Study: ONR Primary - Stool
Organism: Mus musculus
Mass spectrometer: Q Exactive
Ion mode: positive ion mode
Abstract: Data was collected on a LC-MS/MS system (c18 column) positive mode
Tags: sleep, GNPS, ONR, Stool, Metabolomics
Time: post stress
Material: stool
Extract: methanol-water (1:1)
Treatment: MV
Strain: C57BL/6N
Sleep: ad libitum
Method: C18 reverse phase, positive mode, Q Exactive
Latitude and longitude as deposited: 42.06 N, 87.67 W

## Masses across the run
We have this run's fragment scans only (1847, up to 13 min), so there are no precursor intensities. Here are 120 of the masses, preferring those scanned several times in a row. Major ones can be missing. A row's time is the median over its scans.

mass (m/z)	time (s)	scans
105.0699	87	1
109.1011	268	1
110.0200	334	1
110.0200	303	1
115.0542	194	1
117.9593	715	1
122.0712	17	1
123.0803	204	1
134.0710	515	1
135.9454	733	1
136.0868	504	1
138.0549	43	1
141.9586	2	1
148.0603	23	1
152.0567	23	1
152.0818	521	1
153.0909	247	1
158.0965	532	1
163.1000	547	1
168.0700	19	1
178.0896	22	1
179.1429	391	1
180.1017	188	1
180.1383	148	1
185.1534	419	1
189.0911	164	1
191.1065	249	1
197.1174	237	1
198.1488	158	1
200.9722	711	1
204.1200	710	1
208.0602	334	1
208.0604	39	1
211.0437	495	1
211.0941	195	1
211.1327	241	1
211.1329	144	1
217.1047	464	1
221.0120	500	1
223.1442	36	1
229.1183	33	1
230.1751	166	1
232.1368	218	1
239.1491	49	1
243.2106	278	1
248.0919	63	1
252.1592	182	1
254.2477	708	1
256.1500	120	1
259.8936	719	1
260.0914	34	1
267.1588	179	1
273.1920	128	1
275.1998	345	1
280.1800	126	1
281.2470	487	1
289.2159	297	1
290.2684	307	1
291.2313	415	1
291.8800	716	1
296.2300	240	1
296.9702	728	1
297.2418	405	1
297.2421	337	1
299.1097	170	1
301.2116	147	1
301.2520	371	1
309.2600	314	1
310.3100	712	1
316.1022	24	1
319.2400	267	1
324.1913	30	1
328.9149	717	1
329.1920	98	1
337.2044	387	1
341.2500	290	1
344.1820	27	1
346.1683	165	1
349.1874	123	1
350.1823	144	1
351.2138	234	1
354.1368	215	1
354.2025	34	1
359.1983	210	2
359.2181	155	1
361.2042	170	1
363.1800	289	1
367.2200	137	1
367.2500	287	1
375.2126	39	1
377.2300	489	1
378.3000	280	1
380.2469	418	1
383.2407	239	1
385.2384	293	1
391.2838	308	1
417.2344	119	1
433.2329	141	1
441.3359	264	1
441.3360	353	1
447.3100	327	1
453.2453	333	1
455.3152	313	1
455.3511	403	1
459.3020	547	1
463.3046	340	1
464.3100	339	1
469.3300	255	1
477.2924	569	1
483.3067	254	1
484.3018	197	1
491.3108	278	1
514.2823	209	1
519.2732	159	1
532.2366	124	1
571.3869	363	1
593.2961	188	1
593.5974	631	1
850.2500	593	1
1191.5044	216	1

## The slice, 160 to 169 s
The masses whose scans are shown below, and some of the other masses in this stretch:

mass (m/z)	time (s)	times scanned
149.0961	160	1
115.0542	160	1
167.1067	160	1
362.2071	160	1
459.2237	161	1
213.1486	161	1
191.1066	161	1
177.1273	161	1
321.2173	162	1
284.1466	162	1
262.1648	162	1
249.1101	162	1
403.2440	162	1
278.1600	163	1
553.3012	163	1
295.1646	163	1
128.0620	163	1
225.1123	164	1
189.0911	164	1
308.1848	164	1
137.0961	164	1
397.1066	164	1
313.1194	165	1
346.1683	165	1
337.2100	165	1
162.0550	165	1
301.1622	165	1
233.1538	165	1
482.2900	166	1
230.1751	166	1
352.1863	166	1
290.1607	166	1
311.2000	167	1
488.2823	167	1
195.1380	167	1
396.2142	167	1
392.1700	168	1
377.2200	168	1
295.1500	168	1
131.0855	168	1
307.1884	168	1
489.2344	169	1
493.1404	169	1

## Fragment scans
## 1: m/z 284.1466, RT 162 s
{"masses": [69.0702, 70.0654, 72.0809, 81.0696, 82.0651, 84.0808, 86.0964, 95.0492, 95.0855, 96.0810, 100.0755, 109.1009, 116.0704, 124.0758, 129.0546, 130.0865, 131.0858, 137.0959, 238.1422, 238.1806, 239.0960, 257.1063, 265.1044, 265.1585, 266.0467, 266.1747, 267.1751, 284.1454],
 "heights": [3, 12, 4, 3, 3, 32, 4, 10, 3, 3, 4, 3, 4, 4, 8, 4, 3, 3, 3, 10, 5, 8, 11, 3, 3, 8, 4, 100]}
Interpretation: Ion formula probably C12H23NNaO5+. Another ion of the same compound would help confirm this.
Assigned peaks: 284.1454: precursor; 238.1422: C11H21NNaO3+; 137.0959: C9H13O+; 131.0858: C10H11+; 130.0865: C6H12NO2+; 129.0546: C6H9O3+; 124.0758: C7H10NO+; 116.0704: C5H10NO2+; 109.1009: C8H13+; 100.0755: C5H10NO+; 96.0810: C6H10N+; 95.0855: C7H11+; 95.0492: C6H7O+; 86.0964: C5H12N+; 84.0808: C5H10N+; 82.0651: C5H8N+; 81.0696: C6H9+; 72.0809: C4H10N+; 70.0654: C4H8N+; 69.0702: C5H9+

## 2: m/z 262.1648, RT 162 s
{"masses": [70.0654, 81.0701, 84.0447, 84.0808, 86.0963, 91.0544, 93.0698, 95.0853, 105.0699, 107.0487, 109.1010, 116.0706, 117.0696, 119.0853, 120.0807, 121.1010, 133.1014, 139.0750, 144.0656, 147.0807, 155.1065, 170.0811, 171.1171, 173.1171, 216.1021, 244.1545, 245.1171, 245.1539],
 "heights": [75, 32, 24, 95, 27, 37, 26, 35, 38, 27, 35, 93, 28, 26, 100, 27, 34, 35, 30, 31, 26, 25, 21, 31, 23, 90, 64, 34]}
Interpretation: Ion formula probably C12H24NO5+.
Assigned peaks: 244.1545: C12H22NO4+; 173.1171: C9H17O3+; 155.1065: C9H15O2+; 147.0807: C10H11O+; 144.0656: C6H10NO3+; 139.0750: C8H11O2+; 133.1014: C10H13+; 121.1010: C9H13+; 120.0807: C8H10N+; 119.0853: C9H11+; 117.0696: C9H9+; 116.0706: C5H10NO2+; 109.1010: C8H13+; 107.0487: C7H7O+; 105.0699: C8H9+; 95.0853: C7H11+; 93.0698: C7H9+; 91.0544: C7H7+; 86.0963: C5H12N+; 84.0808: C5H10N+; 84.0447: C4H6NO+; 81.0701: C6H9+; 70.0654: C4H8N+

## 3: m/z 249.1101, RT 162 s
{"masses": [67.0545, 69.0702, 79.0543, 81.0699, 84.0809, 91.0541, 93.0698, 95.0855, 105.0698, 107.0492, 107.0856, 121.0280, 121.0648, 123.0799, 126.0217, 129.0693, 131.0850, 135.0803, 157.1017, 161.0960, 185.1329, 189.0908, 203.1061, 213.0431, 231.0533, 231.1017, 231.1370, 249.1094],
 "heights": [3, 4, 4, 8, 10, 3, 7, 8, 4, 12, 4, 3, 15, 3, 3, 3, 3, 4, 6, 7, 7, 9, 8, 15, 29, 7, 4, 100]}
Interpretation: By mass alone: 135.0803 C9H11O+, 131.0850 C10H11+, 129.0693 C10H9+, 121.0648 C8H9O+, 107.0856 C8H11+, 107.0492 C7H7O+, 105.0698 C8H9+, 95.0855 C7H11+, 93.0698 C7H9+, 91.0541 C7H7+, 84.0809 C5H10N+, 81.0699 C6H9+, 79.0543 C6H7+, 69.0702 C5H9+, 67.0545 C5H7+. Formula: undetermined. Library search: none.

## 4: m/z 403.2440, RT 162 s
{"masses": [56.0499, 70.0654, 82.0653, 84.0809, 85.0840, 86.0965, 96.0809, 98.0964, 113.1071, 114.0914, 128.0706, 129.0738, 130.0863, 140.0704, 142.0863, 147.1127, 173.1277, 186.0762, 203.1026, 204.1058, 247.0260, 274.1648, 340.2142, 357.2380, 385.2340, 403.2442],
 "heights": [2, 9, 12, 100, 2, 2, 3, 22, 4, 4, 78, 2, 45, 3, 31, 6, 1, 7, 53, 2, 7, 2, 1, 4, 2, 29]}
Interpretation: Best formula C19H34N2O7 as [M+H]+; not identified further.
Assigned peaks: 403.2442: precursor; 203.1026: C8H15N2O4+; 186.0762: C8H12NO4+; 147.1127: C6H15N2O2+; 142.0863: C7H12NO2+; 130.0863: C6H12NO2+; 128.0706: C6H10NO2+; 98.0964: C6H12N+; 84.0809: C5H10N+; 82.0653: C5H8N+; 70.0654: C4H8N+

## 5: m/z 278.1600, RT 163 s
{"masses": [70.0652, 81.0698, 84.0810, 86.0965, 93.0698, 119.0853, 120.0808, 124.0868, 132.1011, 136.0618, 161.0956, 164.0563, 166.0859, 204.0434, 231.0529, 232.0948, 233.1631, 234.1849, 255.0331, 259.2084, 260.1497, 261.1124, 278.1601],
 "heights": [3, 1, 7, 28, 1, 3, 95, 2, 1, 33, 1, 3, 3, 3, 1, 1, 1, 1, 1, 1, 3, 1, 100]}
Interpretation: By mass alone: 136.0618 C5H6N5+, 86.0965 C5H12N+, 84.0810 C5H10N+. Formula: undetermined. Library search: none.

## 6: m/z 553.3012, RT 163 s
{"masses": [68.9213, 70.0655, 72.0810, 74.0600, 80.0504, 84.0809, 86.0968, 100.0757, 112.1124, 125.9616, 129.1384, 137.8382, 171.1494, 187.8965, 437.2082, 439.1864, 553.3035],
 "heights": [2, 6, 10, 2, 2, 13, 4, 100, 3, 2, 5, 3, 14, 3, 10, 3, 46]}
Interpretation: By mass alone: 171.1494 C9H19N2O+, 129.1384 C7H17N2+, 100.0757 C5H10NO+, 84.0809 C5H10N+, 72.0810 C4H10N+, 70.0655 C4H8N+. Candidate ion formulas, none certain: C30H41N4O6+ 0.14. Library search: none.

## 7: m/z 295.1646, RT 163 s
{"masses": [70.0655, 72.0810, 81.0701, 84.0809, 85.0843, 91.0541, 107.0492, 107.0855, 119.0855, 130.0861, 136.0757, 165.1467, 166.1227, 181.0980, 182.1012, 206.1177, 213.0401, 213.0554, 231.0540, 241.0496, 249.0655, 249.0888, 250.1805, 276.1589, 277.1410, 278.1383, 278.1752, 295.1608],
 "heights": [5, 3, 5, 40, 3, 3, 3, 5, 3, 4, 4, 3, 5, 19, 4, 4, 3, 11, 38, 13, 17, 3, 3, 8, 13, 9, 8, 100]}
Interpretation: Precursor loses NH3 to 278.1383, C5H7NO3 to 166.1227. By mass alone: 166.1227 C10H16NO+, 136.0757 C8H10NO+, 130.0861 C6H12NO2+, 119.0855 C9H11+, 107.0855 C8H11+, 107.0492 C7H7O+, 91.0541 C7H7+, 84.0809 C5H10N+, 81.0701 C6H9+, 72.0810 C4H10N+, 70.0655 C4H8N+. Formula: undetermined. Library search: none.

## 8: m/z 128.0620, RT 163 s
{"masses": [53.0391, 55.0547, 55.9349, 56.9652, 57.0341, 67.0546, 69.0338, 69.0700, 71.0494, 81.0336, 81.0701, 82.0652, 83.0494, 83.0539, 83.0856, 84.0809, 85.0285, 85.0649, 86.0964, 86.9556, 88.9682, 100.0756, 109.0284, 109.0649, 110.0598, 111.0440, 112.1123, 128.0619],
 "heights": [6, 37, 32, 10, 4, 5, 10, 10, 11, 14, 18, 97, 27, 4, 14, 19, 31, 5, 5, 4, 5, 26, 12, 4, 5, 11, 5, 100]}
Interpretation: Likely inorganic or metal-containing ion. A better scan would help confirm this.

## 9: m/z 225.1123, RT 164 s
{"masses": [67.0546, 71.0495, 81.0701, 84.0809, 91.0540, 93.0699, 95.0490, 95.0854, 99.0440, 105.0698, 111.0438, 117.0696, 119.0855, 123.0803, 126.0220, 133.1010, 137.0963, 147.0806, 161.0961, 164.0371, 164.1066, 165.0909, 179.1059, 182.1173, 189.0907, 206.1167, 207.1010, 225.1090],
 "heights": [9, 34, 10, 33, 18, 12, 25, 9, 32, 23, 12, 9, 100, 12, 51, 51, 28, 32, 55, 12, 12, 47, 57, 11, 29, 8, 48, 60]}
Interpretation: Precursor loses H2O to 207.1010, CH2O2 to 179.1059, C2H4O2 to 165.0909, CH2O2 + H2O to 161.0961. By mass alone: 137.0963 C9H13O+, 133.1010 C10H13+, 123.0803 C8H11O+, 119.0855 C9H11+, 117.0696 C9H9+, 111.0438 C6H7O2+, 105.0698 C8H9+, 99.0440 C5H7O2+, 95.0854 C7H11+, 95.0490 C6H7O+, 93.0699 C7H9+, 91.0540 C7H7+, 84.0809 C5H10N+, 81.0701 C6H9+, 71.0495 C4H7O+, 67.0546 C5H7+. Formula: undetermined. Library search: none.

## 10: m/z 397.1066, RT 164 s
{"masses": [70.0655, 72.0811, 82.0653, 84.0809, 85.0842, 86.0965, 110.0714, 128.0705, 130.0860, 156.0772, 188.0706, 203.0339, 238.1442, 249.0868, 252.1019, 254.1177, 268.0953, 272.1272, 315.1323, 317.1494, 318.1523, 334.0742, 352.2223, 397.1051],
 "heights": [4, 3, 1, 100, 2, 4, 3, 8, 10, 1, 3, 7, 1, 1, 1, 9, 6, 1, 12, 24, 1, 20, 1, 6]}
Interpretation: Precursor loses SO3 to 317.1494. By mass alone: 130.0860 C6H12NO2+, 128.0705 C6H10NO2+, 84.0809 C5H10N+. Candidate ion formulas, none certain: C17H21N2O7S+ 0.15. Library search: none.

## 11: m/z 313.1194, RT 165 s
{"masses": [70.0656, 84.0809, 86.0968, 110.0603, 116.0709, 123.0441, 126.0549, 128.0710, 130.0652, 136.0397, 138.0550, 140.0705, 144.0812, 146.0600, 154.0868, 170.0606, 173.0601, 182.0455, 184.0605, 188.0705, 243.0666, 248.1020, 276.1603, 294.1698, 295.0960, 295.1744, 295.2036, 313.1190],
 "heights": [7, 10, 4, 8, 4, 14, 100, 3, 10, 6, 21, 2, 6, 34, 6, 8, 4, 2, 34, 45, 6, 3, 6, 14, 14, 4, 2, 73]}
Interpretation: Ion C17H17N2O4+, likely [M+H]+ of C17H16N2O4; structure open.
Assigned peaks: 313.1190: precursor; 188.0705: C11H10NO2+; 184.0605: C8H10NO4+; 173.0601: C11H9O2+; 170.0606: C11H8NO+; 154.0868: C8H12NO2+; 146.0600: C9H8NO+; 144.0812: C10H10N+; 138.0550: C7H8NO2+; 136.0397: C7H6NO2+; 130.0652: C9H8N+; 126.0549: C6H8NO2+; 123.0441: C7H7O2+; 116.0709: C5H10NO2+; 110.0603: C6H8NO+; 84.0809: C5H10N+; 70.0656: C4H8N+
Candidates for C17H16N2O4 [M+H]+, with the chance of each: Calipyridone C, Cc1cc(O)cc(=O)n1C(Cc1c[nH]c2ccccc12)C(=O)O (18%); 2-(2,6-dihydroxyanilino)-3-(1H-indol-3-yl)propanoic acid, O=C(O)C(Cc1c[nH]c2ccccc12)Nc1c(O)cccc1O (6%); Cc1ccc(C(=O)NC(Cc2c[nH]c3ccccc23)C(=O)O)o1 (5%); not listed (71%)

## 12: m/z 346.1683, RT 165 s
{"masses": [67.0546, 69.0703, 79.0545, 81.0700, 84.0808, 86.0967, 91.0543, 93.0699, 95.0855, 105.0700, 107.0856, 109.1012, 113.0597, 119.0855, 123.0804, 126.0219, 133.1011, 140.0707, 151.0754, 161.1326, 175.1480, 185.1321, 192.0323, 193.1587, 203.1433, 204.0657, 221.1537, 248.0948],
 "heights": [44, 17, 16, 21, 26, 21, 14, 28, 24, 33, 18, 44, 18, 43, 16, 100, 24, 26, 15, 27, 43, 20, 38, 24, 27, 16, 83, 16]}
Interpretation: Candidate ion formulas, none certain: C16H28NO5S+ 0.84. Top candidate: [M+H]+ of C16H27NO5S. Assuming C16H28NO5S+: fragments: 248.0948 C10H18NO4S+, 221.1537 C14H21O2+, 203.1433 C14H19O+, 193.1587 C13H21O+, 192.0323 C6H10NO4S+, 185.1321 C14H17+, 175.1480 C13H19+, 161.1326 C12H17+, 151.0754 C9H11O2+, 140.0707 C7H10NO2+, 133.1011 C10H13+, 126.0219 C2H8NO3S+, 123.0804 C8H11O+, 119.0855 C9H11+, 113.0597 C6H9O2+, 109.1012 C8H13+, 107.0856 C8H11+, 105.0700 C8H9+, 95.0855 C7H11+, 93.0699 C7H9+, 91.0543 C7H7+, 86.0967 C5H12N+, 84.0808 C5H10N+, 81.0700 C6H9+, 79.0545 C6H7+, 69.0703 C5H9+, 67.0546 C5H7+. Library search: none.

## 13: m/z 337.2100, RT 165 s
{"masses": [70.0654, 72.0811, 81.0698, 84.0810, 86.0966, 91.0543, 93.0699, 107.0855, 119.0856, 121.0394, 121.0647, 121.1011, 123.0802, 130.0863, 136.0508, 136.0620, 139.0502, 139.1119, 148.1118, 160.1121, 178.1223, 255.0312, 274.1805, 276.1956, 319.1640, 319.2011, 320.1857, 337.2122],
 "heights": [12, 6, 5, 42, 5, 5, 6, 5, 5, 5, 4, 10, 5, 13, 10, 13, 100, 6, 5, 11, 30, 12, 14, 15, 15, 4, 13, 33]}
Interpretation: Ion C16H30N2NaO4+, likely [M+Na]+ of C16H30N2O4; structure open. Class: Carboxylic acids and derivatives. Another ion of the same compound would help confirm this.
Assigned peaks: 337.2122: precursor; 178.1223: C11H16NO+; 160.1121: C11H14N+; 148.1118: C10H14N+; 139.1119: C9H15O+; 139.0502: C6H7N2O2+; 130.0863: C6H12NO2+; 123.0802: C8H11O+; 121.1011: C9H13+; 121.0647: C8H9O+; 121.0394: C6H5N2O+; 119.0856: C9H11+; 107.0855: C8H11+; 93.0699: C7H9+; 91.0543: C7H7+; 86.0966: C5H12N+; 84.0810: C5H10N+; 81.0698: C6H9+; 72.0811: C4H10N+; 70.0654: C4H8N+

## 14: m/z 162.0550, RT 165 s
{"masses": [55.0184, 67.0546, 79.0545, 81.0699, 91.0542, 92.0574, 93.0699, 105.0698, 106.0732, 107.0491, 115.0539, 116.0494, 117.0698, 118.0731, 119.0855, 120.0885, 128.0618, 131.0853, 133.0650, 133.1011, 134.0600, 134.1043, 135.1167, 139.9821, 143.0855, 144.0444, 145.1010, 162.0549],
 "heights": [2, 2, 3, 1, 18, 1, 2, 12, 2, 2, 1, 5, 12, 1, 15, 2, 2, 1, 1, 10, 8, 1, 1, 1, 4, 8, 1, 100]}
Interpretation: Ion C9H8NO2+, likely [M+H]+ of C9H7NO2; structure open.

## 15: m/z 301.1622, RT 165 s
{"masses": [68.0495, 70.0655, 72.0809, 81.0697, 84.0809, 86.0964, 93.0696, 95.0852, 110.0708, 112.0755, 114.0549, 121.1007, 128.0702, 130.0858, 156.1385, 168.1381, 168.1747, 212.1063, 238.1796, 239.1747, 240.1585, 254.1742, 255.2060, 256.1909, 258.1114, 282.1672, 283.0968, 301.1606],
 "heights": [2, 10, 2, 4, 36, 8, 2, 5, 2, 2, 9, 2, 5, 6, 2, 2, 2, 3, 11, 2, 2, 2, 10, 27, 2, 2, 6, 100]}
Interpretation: Ion formula probably C11H21N6O4+. The call may need more than this one scan.
Assigned peaks: 301.1606: precursor; 130.0858: C6H12NO2+; 128.0702: C6H10NO2+; 114.0549: C5H8NO2+; 112.0755: C6H10NO+; 110.0708: C5H8N3+; 95.0852: C7H11+; 93.0696: C7H9+; 86.0964: C5H12N+; 84.0809: C5H10N+; 81.0697: C6H9+; 72.0809: C4H10N+; 70.0655: C4H8N+; 68.0495: C4H6N+

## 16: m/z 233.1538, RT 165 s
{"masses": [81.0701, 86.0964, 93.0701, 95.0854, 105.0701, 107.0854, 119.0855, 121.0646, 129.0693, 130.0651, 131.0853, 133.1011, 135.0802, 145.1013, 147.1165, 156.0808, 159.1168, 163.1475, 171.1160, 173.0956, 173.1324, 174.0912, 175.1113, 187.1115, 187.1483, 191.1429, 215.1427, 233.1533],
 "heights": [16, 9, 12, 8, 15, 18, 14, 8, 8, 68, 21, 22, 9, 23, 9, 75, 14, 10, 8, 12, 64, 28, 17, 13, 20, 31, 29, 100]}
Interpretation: Precursor loses H2O to 215.1427, C2H2O to 191.1429, CH2O2 to 187.1483, C2H4O2 to 173.1324. By mass alone: 173.1324 C13H17+, 163.1475 C12H19+, 159.1168 C12H15+, 147.1165 C11H15+, 145.1013 C11H13+, 135.0802 C9H11O+, 133.1011 C10H13+, 131.0853 C10H11+, 129.0693 C10H9+, 121.0646 C8H9O+, 119.0855 C9H11+, 107.0854 C8H11+, 105.0701 C8H9+, 95.0854 C7H11+, 93.0701 C7H9+, 86.0964 C5H12N+, 81.0701 C6H9+. Formula: undetermined. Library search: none.

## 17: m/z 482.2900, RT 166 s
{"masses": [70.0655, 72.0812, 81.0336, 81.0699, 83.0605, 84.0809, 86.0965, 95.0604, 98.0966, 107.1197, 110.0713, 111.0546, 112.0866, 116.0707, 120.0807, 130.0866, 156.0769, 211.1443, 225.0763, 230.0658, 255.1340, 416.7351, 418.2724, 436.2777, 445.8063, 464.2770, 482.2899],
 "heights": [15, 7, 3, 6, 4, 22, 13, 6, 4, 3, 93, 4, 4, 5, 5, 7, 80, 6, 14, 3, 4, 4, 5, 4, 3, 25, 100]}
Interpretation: By mass alone: 156.0769 C6H10N3O2+, 130.0866 C6H12NO2+, 116.0707 C5H10NO2+, 110.0713 C5H8N3+, 95.0604 C5H7N2+, 86.0965 C5H12N+, 84.0809 C5H10N+, 81.0699 C6H9+, 72.0812 C4H10N+, 70.0655 C4H8N+. Formula: undetermined. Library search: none.

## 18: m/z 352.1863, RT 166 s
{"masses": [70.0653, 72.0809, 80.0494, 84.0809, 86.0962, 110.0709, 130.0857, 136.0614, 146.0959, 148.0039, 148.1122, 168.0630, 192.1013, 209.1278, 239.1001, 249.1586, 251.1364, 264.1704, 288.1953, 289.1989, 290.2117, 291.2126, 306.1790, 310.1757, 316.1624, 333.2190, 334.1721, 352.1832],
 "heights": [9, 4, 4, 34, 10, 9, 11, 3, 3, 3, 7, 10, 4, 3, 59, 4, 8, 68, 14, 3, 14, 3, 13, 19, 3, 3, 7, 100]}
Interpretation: Precursor loses C2H2O to 310.1757. By mass alone: 148.1122 C10H14N+, 110.0709 C5H8N3+, 86.0962 C5H12N+, 84.0809 C5H10N+, 80.0494 C5H6N+, 72.0809 C4H10N+, 70.0653 C4H8N+. Formula: undetermined. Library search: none.

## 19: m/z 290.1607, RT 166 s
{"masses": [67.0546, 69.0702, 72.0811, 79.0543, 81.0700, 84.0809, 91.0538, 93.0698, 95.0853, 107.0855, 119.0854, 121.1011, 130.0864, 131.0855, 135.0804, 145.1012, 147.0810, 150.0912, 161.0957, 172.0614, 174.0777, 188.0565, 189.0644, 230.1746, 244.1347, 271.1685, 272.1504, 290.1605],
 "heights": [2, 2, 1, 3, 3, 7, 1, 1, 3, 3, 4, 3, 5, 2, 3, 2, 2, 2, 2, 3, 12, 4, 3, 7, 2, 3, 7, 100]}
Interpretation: Ion formula probably C14H20N5O2+.
Assigned peaks: 290.1605: precursor; 272.1504: C14H18N5O+; 189.0644: C8H7N5O+•; 188.0565: C8H6N5O+; 174.0777: C8H8N5+; 172.0614: C8H6N5+; 161.0957: C11H13O+; 150.0912: C9H12NO+; 147.0810: C10H11O+; 145.1012: C11H13+; 135.0804: C9H11O+; 131.0855: C10H11+; 130.0864: C6H12NO2+; 121.1011: C9H13+; 119.0854: C9H11+; 107.0855: C8H11+; 95.0853: C7H11+; 93.0698: C7H9+; 91.0538: C7H7+; 84.0809: C5H10N+; 81.0700: C6H9+; 79.0543: C6H7+; 72.0811: C4H10N+; 69.0702: C5H9+; 67.0546: C5H7+

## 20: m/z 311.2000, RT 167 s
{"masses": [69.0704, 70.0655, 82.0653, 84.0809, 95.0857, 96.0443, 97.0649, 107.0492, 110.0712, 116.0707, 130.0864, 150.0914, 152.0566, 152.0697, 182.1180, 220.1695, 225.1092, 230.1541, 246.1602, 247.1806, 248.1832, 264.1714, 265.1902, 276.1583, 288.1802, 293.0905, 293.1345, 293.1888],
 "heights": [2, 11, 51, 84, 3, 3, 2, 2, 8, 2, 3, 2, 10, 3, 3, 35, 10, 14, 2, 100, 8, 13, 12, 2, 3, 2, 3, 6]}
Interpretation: By mass alone: 110.0712 C5H8N3+, 84.0809 C5H10N+, 82.0653 C5H8N+, 70.0655 C4H8N+. Formula: undetermined. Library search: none.

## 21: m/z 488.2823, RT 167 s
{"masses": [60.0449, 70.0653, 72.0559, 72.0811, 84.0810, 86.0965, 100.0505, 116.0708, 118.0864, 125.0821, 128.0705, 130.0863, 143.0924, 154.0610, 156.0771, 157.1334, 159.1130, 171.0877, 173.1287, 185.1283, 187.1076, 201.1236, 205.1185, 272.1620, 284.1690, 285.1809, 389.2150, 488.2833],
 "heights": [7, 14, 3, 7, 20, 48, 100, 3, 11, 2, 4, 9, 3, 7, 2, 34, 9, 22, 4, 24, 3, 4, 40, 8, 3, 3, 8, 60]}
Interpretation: By mass alone: 171.0877 C6H11N4O2+, 159.1130 C7H15N2O2+, 157.1334 C8H17N2O+, 154.0610 C6H8N3O2+, 130.0863 C6H12NO2+, 118.0864 C5H12NO2+, 100.0505 C3H6N3O+, 86.0965 C5H12N+, 84.0810 C5H10N+, 72.0811 C4H10N+, 70.0653 C4H8N+, 60.0449 C2H6NO+. Formula: undetermined. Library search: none.

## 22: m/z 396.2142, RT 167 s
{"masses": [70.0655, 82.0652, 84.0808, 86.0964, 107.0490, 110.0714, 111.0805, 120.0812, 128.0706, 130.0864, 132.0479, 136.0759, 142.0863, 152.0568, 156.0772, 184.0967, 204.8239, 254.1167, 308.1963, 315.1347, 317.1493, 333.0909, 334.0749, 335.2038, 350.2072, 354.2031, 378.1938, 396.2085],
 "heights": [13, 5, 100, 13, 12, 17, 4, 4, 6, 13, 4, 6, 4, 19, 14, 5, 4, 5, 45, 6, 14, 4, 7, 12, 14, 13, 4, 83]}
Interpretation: Precursor loses C2H2O to 354.2031. By mass alone: 136.0759 C8H10NO+, 130.0864 C6H12NO2+, 128.0706 C6H10NO2+, 110.0714 C5H8N3+, 107.0490 C7H7O+, 86.0964 C5H12N+, 84.0808 C5H10N+, 82.0652 C5H8N+, 70.0655 C4H8N+. Candidate ion formulas, none certain: C19H30N3O6+ 0.25. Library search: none.

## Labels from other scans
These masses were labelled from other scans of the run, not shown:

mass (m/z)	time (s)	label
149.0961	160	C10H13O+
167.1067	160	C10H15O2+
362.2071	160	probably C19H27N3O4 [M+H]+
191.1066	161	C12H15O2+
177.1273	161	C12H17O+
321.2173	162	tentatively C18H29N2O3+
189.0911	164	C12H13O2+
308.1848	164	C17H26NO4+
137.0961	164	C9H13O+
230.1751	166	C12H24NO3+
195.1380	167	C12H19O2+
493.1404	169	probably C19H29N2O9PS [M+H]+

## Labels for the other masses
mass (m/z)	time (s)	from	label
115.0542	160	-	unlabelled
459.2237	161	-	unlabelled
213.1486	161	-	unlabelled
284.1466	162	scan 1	tentatively C12H23NNaO5+
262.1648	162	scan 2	tentatively C12H24NO5+
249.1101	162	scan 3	unlabelled
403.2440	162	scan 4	probably C19H34N2O7 [M+H]+
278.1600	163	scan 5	unlabelled
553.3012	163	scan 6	unlabelled
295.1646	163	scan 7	unlabelled
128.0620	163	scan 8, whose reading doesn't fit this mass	unlabelled
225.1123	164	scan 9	unlabelled
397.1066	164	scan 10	unlabelled
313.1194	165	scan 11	probably C17H16N2O4 [M+H]+
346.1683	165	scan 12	unlabelled
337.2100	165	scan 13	probably C16H30N2O4 [M+Na]+
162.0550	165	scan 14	probably C9H7NO2 [M+H]+
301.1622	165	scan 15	tentatively C11H21N6O4+
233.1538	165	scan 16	unlabelled
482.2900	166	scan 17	unlabelled
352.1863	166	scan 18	unlabelled
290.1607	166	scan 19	tentatively C14H20N5O2+
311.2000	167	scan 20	unlabelled
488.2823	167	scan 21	unlabelled
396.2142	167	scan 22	unlabelled
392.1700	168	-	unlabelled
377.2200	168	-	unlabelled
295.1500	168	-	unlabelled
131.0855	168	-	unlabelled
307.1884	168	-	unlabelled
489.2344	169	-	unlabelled